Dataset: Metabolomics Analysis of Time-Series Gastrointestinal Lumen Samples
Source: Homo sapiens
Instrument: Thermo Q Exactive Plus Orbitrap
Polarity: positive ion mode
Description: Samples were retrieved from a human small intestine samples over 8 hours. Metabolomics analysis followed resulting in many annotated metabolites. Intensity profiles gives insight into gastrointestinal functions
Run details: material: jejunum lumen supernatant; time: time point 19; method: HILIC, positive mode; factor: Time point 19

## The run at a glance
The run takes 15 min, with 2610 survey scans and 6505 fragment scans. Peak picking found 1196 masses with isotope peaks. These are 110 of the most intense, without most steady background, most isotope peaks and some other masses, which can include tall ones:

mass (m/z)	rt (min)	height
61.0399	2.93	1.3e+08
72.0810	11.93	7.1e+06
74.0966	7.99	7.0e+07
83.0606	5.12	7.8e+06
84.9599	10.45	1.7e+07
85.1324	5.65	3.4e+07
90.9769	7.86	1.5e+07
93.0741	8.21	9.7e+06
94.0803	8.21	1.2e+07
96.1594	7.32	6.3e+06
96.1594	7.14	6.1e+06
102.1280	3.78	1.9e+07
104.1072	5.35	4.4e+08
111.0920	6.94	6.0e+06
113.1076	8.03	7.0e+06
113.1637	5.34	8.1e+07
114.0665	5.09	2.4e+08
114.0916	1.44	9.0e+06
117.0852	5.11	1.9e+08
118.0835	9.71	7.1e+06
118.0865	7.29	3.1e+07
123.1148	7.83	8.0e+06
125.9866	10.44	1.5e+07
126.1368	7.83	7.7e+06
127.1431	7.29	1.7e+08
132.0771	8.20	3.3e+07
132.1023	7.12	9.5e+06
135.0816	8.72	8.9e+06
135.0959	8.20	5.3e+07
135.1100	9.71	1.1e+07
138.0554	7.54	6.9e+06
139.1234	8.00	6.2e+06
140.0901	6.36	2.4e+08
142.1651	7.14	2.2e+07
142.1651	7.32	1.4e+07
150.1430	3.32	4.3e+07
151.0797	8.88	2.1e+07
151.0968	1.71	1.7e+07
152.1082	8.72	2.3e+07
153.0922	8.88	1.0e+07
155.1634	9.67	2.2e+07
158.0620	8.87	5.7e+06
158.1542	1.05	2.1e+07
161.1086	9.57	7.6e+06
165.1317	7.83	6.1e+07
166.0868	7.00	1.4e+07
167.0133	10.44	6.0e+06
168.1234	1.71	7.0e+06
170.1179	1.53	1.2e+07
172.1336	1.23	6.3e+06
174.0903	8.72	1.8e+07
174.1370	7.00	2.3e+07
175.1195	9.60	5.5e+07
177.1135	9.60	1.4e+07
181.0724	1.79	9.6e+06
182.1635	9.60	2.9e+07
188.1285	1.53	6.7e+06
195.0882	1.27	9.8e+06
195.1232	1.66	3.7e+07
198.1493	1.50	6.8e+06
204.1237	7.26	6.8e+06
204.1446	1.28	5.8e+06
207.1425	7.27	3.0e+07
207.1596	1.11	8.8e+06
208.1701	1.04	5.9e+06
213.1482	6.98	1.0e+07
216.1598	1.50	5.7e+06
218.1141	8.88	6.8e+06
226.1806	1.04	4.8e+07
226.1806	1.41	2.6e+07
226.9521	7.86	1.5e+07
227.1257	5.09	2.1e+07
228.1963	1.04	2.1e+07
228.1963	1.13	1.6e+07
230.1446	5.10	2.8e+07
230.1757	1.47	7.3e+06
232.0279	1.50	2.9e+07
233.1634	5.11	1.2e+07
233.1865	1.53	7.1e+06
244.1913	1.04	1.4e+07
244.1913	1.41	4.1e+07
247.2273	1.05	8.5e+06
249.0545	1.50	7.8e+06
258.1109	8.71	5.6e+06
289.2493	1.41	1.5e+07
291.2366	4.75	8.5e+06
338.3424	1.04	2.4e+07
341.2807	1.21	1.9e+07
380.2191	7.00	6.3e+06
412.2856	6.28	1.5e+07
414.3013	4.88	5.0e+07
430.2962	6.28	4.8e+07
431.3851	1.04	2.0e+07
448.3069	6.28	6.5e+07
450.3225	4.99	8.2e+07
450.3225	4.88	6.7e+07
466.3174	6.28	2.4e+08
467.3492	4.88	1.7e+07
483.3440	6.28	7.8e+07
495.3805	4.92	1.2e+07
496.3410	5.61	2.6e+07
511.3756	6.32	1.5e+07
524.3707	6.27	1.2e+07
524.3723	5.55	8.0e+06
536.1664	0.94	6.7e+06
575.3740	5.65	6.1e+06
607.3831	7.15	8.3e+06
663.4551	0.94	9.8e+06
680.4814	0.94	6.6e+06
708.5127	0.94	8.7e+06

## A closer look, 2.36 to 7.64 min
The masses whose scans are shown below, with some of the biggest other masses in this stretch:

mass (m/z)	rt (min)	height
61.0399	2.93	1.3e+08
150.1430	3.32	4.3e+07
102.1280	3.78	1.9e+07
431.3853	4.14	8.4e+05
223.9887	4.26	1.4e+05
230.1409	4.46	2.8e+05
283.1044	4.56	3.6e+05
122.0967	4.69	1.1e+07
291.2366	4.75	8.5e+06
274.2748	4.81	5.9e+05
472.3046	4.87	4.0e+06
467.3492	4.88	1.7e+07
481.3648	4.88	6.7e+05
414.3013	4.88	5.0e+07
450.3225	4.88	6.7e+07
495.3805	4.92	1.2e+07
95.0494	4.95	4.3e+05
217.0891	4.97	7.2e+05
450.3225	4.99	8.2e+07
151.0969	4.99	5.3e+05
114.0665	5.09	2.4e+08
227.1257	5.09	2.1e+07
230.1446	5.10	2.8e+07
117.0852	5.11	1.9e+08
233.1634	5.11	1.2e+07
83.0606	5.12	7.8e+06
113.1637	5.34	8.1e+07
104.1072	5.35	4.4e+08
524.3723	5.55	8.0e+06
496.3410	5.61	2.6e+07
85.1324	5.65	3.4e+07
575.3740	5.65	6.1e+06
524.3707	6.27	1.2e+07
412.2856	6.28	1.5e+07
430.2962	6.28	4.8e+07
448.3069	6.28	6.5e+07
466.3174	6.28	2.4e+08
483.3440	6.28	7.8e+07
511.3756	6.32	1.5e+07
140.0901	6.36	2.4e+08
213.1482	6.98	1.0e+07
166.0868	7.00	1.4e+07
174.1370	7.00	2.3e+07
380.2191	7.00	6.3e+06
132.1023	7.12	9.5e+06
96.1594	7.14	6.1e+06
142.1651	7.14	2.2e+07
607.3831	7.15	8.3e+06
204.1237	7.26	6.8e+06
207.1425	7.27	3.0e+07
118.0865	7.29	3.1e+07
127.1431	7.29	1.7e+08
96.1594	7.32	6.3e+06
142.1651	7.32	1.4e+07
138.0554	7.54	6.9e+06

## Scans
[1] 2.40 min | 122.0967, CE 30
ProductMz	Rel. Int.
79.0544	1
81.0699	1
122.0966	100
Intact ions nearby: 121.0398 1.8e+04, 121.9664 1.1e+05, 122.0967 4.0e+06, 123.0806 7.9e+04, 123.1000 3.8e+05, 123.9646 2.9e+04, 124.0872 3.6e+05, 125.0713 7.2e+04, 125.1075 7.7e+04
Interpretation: Composition C8H12N+; not identified further. This scan alone may not settle the call. Estimated probability 0.98.
Assigned peaks:
- m/z 122.0966 C8H12N+ precursor
- m/z 81.0699 C6H9+ (C2H3N lost)
- m/z 79.0544 C6H7+ (C2H5N lost)

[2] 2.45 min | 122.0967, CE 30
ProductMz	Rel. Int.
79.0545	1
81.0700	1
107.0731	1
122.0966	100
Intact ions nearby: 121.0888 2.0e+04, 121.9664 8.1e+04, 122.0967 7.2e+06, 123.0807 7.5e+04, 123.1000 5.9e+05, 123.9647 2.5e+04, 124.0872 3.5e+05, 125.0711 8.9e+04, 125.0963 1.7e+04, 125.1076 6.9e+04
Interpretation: Composition C8H12N+; not identified further. Estimated probability 1.00.
Assigned peaks:
- m/z 122.0966 C8H12N+ precursor
- m/z 107.0731 C7H9N+•
- m/z 81.0700 C6H9+ (C2H3N lost)
- m/z 79.0545 C6H7+ (C2H5N lost)

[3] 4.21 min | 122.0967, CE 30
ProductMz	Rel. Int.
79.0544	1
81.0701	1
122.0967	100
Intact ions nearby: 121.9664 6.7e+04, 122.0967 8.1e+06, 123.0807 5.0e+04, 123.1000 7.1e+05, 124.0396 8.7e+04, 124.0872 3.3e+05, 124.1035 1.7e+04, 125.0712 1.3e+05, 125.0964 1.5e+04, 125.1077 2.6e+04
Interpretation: Composition C8H12N+; not identified further. This scan alone may not settle the call. Estimated probability 0.98.
Assigned peaks:
- m/z 122.0967 C8H12N+ precursor
- m/z 81.0701 C6H9+ (C2H3N lost)
- m/z 79.0544 C6H7+ (C2H5N lost)

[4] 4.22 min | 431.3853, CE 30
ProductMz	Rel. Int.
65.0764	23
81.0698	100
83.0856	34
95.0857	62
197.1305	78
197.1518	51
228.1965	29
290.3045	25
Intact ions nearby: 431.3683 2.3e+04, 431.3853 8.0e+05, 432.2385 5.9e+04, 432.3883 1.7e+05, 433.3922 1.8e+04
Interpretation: Best ion formula, uncertain: C24H51N2O4+. This scan alone may not settle the call. Estimated probability 0.77.
Assigned peaks:
- m/z 228.1965 C13H26NO2+
- m/z 95.0857 C7H11+
- m/z 83.0856 C6H11+
- m/z 81.0698 C6H9+

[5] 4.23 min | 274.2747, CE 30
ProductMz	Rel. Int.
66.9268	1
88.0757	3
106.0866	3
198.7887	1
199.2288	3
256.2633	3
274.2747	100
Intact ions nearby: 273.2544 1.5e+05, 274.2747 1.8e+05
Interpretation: [M+H]+ of C16H35NO2; a weak lead is Lauryldiethanolamine, CCCCCCCCCCCCN(CCO)CCO or something close to it. Estimated probability 0.62.
Assigned peaks:
- m/z 274.2747 C16H36NO2+ precursor
- m/z 256.2633 C16H34NO+ (H2O lost)
- m/z 106.0866 C4H12NO2+
- m/z 88.0757 C4H10NO+

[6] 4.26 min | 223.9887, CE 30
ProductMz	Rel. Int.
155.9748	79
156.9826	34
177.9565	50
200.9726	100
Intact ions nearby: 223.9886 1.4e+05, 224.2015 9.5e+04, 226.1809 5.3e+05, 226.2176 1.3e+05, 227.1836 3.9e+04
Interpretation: Likely inorganic or metal-containing ion. Estimated probability 0.80.

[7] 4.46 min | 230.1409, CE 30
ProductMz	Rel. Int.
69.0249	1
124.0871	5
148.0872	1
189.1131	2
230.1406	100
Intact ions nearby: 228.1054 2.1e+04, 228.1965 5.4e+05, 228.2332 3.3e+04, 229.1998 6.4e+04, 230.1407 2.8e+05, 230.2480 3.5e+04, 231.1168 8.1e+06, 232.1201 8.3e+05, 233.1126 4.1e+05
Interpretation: Composition C12H16N5+; not identified further. Estimated probability 1.00.
Assigned peaks:
- m/z 230.1406 C12H16N5+ precursor
- m/z 189.1131 C10H13N4+ (C2H3N lost)
- m/z 148.0872 C8H10N3+ (C4H6N2 lost)
- m/z 124.0871 C6H10N3+

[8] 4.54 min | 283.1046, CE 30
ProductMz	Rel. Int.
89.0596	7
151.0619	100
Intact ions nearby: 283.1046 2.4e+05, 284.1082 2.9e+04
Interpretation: Likely formula C11H14N4O5 ([M+H]+, ion C11H15N4O5+). Estimated probability 0.76.
Candidates for C11H14N4O5 [M+H]+, with the chance of each:
- 6-O-methylinosine, COc1ncnc2c1ncn2C1OC(CO)C(O)C1O: 7%
- 1-Methylinosine, Cn1cnc2c(ncn2C2OC(CO)C(O)C2O)c1=O: 6%
- other: 87%
Assigned peaks:
- m/z 151.0619 C6H7N4O+
- m/z 89.0596 C4H9O2+

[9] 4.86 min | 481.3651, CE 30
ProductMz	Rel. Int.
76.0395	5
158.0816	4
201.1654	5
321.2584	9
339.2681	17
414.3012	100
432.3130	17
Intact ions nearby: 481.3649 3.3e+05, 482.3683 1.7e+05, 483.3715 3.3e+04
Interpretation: Likely formula C27H45NO5 ([M+NH4]+, ion C27H49N2O5+). Estimated probability 0.91.
Assigned peaks:
- m/z 432.3130 C26H42NO4+
- m/z 414.3012 C26H40NO3+
- m/z 339.2681 C24H35O+
- m/z 321.2584 C24H33+
- m/z 158.0816 C7H12NO3+
- m/z 76.0395 C2H6NO2+

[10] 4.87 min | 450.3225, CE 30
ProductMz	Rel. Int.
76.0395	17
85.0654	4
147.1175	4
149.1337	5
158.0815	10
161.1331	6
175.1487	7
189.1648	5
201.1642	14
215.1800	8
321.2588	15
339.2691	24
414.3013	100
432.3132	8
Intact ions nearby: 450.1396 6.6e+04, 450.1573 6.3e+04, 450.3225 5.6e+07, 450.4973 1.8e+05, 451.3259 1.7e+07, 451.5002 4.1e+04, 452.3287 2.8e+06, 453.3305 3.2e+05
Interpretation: Level 2: Glycoursodeoxycholic acid | C26H43NO5 | [M+H]+ | CC(CCC(=O)NCC(=O)O)C1CCC2C3C(O)CC4CC(O)CCC4(C)C3CCC12C The isomer glycodeoxycholic acid (CC(CCC(=O)NCC(=O)O)C1CCC2C3CCC4CC(O)CCC4(C)C3CC(O)C12C) fits about as well.
Assigned peaks:
- m/z 432.3132 C26H42NO4+ (H2O lost)
- m/z 414.3013 C26H40NO3+ (2 H2O lost)
- m/z 339.2691 C24H35O+
- m/z 321.2588 C24H33+
- m/z 215.1800 C16H23+
- m/z 201.1642 C15H21+
- m/z 189.1648 C14H21+
- m/z 175.1487 C13H19+
- m/z 161.1331 C12H17+
- m/z 158.0815 C7H12NO3+
- m/z 149.1337 C11H17+
- m/z 147.1175 C11H15+
- m/z 85.0654 C5H9O+
- m/z 76.0395 C2H6NO2+

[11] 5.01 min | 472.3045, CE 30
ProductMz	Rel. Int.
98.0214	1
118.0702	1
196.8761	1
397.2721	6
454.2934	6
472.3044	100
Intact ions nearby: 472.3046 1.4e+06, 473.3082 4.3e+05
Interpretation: Appears at about the same time as scan 10, and together they fit one molecule, C26H43NO5, as [M+H]+ there and [M+Na]+ here. Going by this scan only: Tentatively glycodeoxycholic acid, CC(CCC(=O)NCC(=O)O)C1CCC2C3CCC4CC(O)CCC4(C)C3CC(O)C12C (C26H43NO5, [M+Na]+). Estimated probability 0.53.
Candidates for C26H43NO5 [M+Na]+, with the chance of each:
- glycodeoxycholic acid, CC(CCC(=O)NCC(=O)O)C1CCC2C3CCC4CC(O)CCC4(C)C3CC(O)C12C: 53%
- CC(CCC(=O)NCC(=O)O)C1CCC2C3C(O)CC4CCCCC4(C)C3CC(O)C12C (in silico): 6%
- Glycohyodeoxycholic acid, CC(CCC(=O)NCC(=O)O)C1CCC2C3CC(O)C4CC(O)CCC4(C)C3CCC12C: 4%
- other: 37%
Assigned peaks:
- m/z 472.3044 C26H43NNaO5+ precursor
- m/z 454.2934 C26H41NNaO4+ (H2O lost)
- m/z 397.2721 C24H38NaO3+ (C2H5NO2 lost)
- m/z 98.0214 C2H5NNaO2+

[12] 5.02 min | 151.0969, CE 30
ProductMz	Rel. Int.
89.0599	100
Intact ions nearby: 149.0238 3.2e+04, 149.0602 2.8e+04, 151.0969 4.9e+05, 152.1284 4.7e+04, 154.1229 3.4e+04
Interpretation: Likely formula C6H14O4 ([M+H]+, ion C6H15O4+). Estimated probability 0.87.
Candidates for C6H14O4 [M+H]+, with the chance of each:
- Triethylene glycol, OCCOCCOCCO: 41%
- other: 59%
Assigned peaks:
- m/z 89.0599 C4H9O2+ (C2H6O2 lost)

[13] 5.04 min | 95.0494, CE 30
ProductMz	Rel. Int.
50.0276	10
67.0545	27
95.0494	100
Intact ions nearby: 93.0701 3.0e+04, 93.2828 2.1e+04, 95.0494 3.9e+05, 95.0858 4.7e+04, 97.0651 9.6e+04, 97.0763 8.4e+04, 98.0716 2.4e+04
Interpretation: Composition C6H7O+; not identified further. This scan alone may not settle the call. Estimated probability 0.92.
Assigned peaks:
- m/z 95.0494 C6H7O+ precursor
- m/z 67.0545 C5H7+ (CO lost)

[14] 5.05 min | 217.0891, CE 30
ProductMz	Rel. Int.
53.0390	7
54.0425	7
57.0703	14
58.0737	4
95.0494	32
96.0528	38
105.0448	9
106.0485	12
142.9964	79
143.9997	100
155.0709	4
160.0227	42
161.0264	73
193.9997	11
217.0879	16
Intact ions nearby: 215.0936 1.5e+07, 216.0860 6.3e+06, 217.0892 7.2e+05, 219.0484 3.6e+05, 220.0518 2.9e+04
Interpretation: Reads as magnesium adduct ion (MgC4H16N3O4Na+). Estimated probability 0.55.

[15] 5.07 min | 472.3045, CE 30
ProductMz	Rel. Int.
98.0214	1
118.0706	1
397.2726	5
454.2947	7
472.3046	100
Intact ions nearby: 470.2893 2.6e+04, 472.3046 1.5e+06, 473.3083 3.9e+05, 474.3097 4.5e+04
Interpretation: Comes out with scan 10, and together they fit one molecule, C26H43NO5, as [M+H]+ there and [M+Na]+ here. Without that clue: Tentatively glycodeoxycholic acid, CC(CCC(=O)NCC(=O)O)C1CCC2C3CCC4CC(O)CCC4(C)C3CC(O)C12C (C26H43NO5, [M+Na]+). Estimated probability 0.55.
Candidates for C26H43NO5 [M+Na]+, with the chance of each:
- glycodeoxycholic acid, CC(CCC(=O)NCC(=O)O)C1CCC2C3CCC4CC(O)CCC4(C)C3CC(O)C12C: 55%
- Glycoursodeoxycholic acid, CC(CCC(=O)NCC(=O)O)C1CCC2C3C(O)CC4CC(O)CCC4(C)C3CCC12C: 7%
- Glycohyodeoxycholic acid, CC(CCC(=O)NCC(=O)O)C1CCC2C3CC(O)C4CC(O)CCC4(C)C3CCC12C: 4%
- other: 34%
Assigned peaks:
- m/z 472.3046 C26H43NNaO5+ precursor
- m/z 454.2947 C26H41NNaO4+ (H2O lost)
- m/z 397.2726 C24H38NaO3+ (C2H5NO2 lost)
- m/z 98.0214 C2H5NNaO2+

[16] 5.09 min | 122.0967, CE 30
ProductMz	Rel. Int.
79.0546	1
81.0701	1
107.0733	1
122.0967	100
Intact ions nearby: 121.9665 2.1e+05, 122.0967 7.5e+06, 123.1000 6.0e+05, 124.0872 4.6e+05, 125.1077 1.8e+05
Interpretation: Composition C8H12N+; not identified further. Estimated probability 1.00.
Assigned peaks:
- m/z 122.0967 C8H12N+ precursor
- m/z 107.0733 C7H9N+•
- m/z 81.0701 C6H9+ (C2H3N lost)
- m/z 79.0546 C6H7+ (C2H5N lost)

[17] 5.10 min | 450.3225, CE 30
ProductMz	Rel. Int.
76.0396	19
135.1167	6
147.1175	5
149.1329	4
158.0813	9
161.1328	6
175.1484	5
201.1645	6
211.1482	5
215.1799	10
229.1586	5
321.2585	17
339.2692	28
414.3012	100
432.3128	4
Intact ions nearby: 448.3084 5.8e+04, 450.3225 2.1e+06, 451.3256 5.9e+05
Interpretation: Glycoursodeoxycholic acid, CC(CCC(=O)NCC(=O)O)C1CCC2C3C(O)CC4CC(O)CCC4(C)C3CCC12C or a close isomer (C26H43NO5, [M+H]+). Estimated probability 0.99.
Assigned peaks:
- m/z 432.3128 C26H42NO4+ (H2O lost)
- m/z 414.3012 C26H40NO3+ (2 H2O lost)
- m/z 339.2692 C24H35O+
- m/z 321.2585 C24H33+
- m/z 229.1586 C16H21O+
- m/z 215.1799 C16H23+
- m/z 211.1482 C16H19+
- m/z 201.1645 C15H21+
- m/z 175.1484 C13H19+
- m/z 161.1328 C12H17+
- m/z 158.0813 C7H12NO3+
- m/z 149.1329 C11H17+
- m/z 147.1175 C11H15+
- m/z 135.1167 C10H15+
- m/z 76.0396 C2H6NO2+

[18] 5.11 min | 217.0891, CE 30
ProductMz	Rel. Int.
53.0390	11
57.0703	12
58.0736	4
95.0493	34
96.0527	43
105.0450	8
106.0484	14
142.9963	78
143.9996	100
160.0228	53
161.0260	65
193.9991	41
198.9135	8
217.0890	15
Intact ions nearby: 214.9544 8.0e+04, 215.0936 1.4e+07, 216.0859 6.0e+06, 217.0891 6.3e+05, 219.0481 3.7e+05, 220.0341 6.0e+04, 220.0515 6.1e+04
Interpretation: Reads as magnesium adduct ion (MgC4H16N3O4Na+). Estimated probability 0.55.

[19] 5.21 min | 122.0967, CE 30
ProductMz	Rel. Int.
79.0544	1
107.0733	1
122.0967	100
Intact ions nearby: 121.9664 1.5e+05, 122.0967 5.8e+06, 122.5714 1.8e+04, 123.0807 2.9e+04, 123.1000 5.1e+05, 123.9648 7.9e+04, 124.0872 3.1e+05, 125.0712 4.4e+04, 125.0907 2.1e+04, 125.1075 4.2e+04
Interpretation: Likely formula C8H11N ([M+H]+, ion C8H12N+). This scan alone may not settle the call. Estimated probability 0.71.
Candidates for C8H11N [M+H]+, with the chance of each:
- 2,4,6-Trimethylpyridine, Cc1cc(C)nc(C)c1: 33%
- 2,6-Xylidine, Cc1cccc(C)c1N: 3%
- other: 64%
Assigned peaks:
- m/z 122.0967 C8H12N+ precursor
- m/z 107.0733 C7H9N+•
- m/z 79.0544 C6H7+ (C2H5N lost)

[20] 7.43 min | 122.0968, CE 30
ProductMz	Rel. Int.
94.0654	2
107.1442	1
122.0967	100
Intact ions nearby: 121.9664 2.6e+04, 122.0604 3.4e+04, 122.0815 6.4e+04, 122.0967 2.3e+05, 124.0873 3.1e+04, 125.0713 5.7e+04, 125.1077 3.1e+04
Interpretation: Likely formula C8H11N ([M+H]+, ion C8H12N+). This scan alone may not settle the call. Estimated probability 0.82.
Candidates for C8H11N [M+H]+, with the chance of each:
- 2-Ethylaniline, CCc1ccccc1N: 25%
- N-ethylaniline, CCNc1ccccc1: 7%
- other: 68%
Assigned peaks:
- m/z 122.0967 C8H12N+ precursor
- m/z 94.0654 C6H8N+ (C2H4 lost)

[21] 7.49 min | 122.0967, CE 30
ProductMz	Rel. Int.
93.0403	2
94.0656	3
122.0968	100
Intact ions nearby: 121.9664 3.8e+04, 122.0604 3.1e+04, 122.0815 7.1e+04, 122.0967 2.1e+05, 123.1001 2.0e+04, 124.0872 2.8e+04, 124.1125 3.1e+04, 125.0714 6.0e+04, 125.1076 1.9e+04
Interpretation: Likely formula C8H11N ([M+H]+, ion C8H12N+). This scan alone may not settle the call. Estimated probability 0.81.
Candidates for C8H11N [M+H]+, with the chance of each:
- N-ethylaniline, CCNc1ccccc1: 30%
- 2-Ethylaniline, CCc1ccccc1N: 20%
- 4-ethylaniline, CCc1ccc(N)cc1: 16%
- other: 34%
Assigned peaks:
- m/z 122.0968 C8H12N+ precursor
- m/z 94.0656 C6H8N+ (C2H4 lost)

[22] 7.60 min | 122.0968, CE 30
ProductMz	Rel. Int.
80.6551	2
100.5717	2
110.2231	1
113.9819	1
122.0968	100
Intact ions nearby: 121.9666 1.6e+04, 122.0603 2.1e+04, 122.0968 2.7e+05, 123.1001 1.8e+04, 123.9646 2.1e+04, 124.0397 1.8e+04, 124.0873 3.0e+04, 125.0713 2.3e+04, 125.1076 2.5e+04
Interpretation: Composition C8H12N+; not identified further. This scan alone may not settle the call.

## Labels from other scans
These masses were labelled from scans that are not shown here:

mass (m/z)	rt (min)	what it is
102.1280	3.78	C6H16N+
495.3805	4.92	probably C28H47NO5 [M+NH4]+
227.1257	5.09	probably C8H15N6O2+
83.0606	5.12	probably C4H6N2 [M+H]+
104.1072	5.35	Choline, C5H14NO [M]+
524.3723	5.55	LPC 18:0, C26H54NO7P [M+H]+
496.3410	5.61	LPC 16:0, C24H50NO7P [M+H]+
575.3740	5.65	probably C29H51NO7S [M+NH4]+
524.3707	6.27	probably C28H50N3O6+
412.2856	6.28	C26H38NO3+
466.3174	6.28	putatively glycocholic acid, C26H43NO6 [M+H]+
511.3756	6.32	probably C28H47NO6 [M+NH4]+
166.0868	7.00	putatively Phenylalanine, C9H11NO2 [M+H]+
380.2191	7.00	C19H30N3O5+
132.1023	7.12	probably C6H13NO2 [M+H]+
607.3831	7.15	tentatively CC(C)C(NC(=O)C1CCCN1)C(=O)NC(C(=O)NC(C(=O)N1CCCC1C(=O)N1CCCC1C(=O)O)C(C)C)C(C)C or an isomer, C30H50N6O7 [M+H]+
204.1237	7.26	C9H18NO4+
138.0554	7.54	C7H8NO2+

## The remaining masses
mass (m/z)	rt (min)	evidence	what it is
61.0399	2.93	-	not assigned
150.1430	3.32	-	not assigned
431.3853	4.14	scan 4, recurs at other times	tentatively C24H51N2O4+ (perhaps background, or a peak's tail)
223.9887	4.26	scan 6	probably an inorganic or metal-containing ion
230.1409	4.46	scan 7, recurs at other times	C12H16N5+ (perhaps background, or a peak's tail)
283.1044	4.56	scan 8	probably C11H14N4O5 [M+H]+
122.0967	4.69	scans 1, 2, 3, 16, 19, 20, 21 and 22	probably C8H11N [M+H]+
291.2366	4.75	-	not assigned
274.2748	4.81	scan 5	tentatively Lauryldiethanolamine or an isomer, C16H35NO2 [M+H]+, usually a lab contaminant
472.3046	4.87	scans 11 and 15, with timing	tentatively glycodeoxycholic acid, C26H43NO5 [M+Na]+, though it may just be [M+Na]+ of the molecule that gives 450.3225 (putatively Glycoursodeoxycholic acid or an isomer)
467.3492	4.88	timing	probably [M+NH4]+ of the molecule that gives 450.3225 (putatively Glycoursodeoxycholic acid or an isomer)
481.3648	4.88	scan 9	probably C27H45NO5 [M+NH4]+
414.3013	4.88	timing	probably [M+H-2H2O]+ of the molecule that gives 450.3225 (putatively Glycoursodeoxycholic acid or an isomer)
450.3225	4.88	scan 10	putatively Glycoursodeoxycholic acid or an isomer, C26H43NO5 [M+H]+
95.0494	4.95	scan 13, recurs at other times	probably C6H7O+ (perhaps background, or a peak's tail)
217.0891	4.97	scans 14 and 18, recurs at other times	probably a magnesium adduct ion (perhaps background, or a peak's tail)
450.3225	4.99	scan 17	Glycoursodeoxycholic acid or an isomer, C26H43NO5 [M+H]+
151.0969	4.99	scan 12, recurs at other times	probably C6H14O4 [M+H]+ (perhaps background, or a peak's tail)
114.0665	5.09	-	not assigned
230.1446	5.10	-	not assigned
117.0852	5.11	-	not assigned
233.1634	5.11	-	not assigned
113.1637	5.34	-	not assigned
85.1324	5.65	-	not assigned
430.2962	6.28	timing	probably [M+H-2H2O]+ of the molecule that gives 466.3174 (putatively glycocholic acid)
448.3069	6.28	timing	probably [M+H-H2O]+ of the molecule that gives 466.3174 (putatively glycocholic acid)
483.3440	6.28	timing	probably [M+NH4]+ of the molecule that gives 466.3174 (putatively glycocholic acid)
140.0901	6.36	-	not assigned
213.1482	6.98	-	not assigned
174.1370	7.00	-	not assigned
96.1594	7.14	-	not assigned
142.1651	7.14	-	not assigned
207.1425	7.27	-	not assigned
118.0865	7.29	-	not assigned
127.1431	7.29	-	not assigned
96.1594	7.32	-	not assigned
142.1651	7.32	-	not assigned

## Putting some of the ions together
- At 4.88 min, 3 masses probably come from one molecule, putatively Glycoursodeoxycholic acid or an isomer (C26H43NO5): 450.3225 [M+H]+, 467.3492 [M+NH4]+ and 414.3013 [M+H-2H2O]+.
- At 6.28 min, 4 masses probably come from one molecule, putatively glycocholic acid (C26H43NO6): 466.3174 [M+H]+, 483.3440 [M+NH4]+, 448.3069 [M+H-H2O]+ and 430.2962 [M+H-2H2O]+.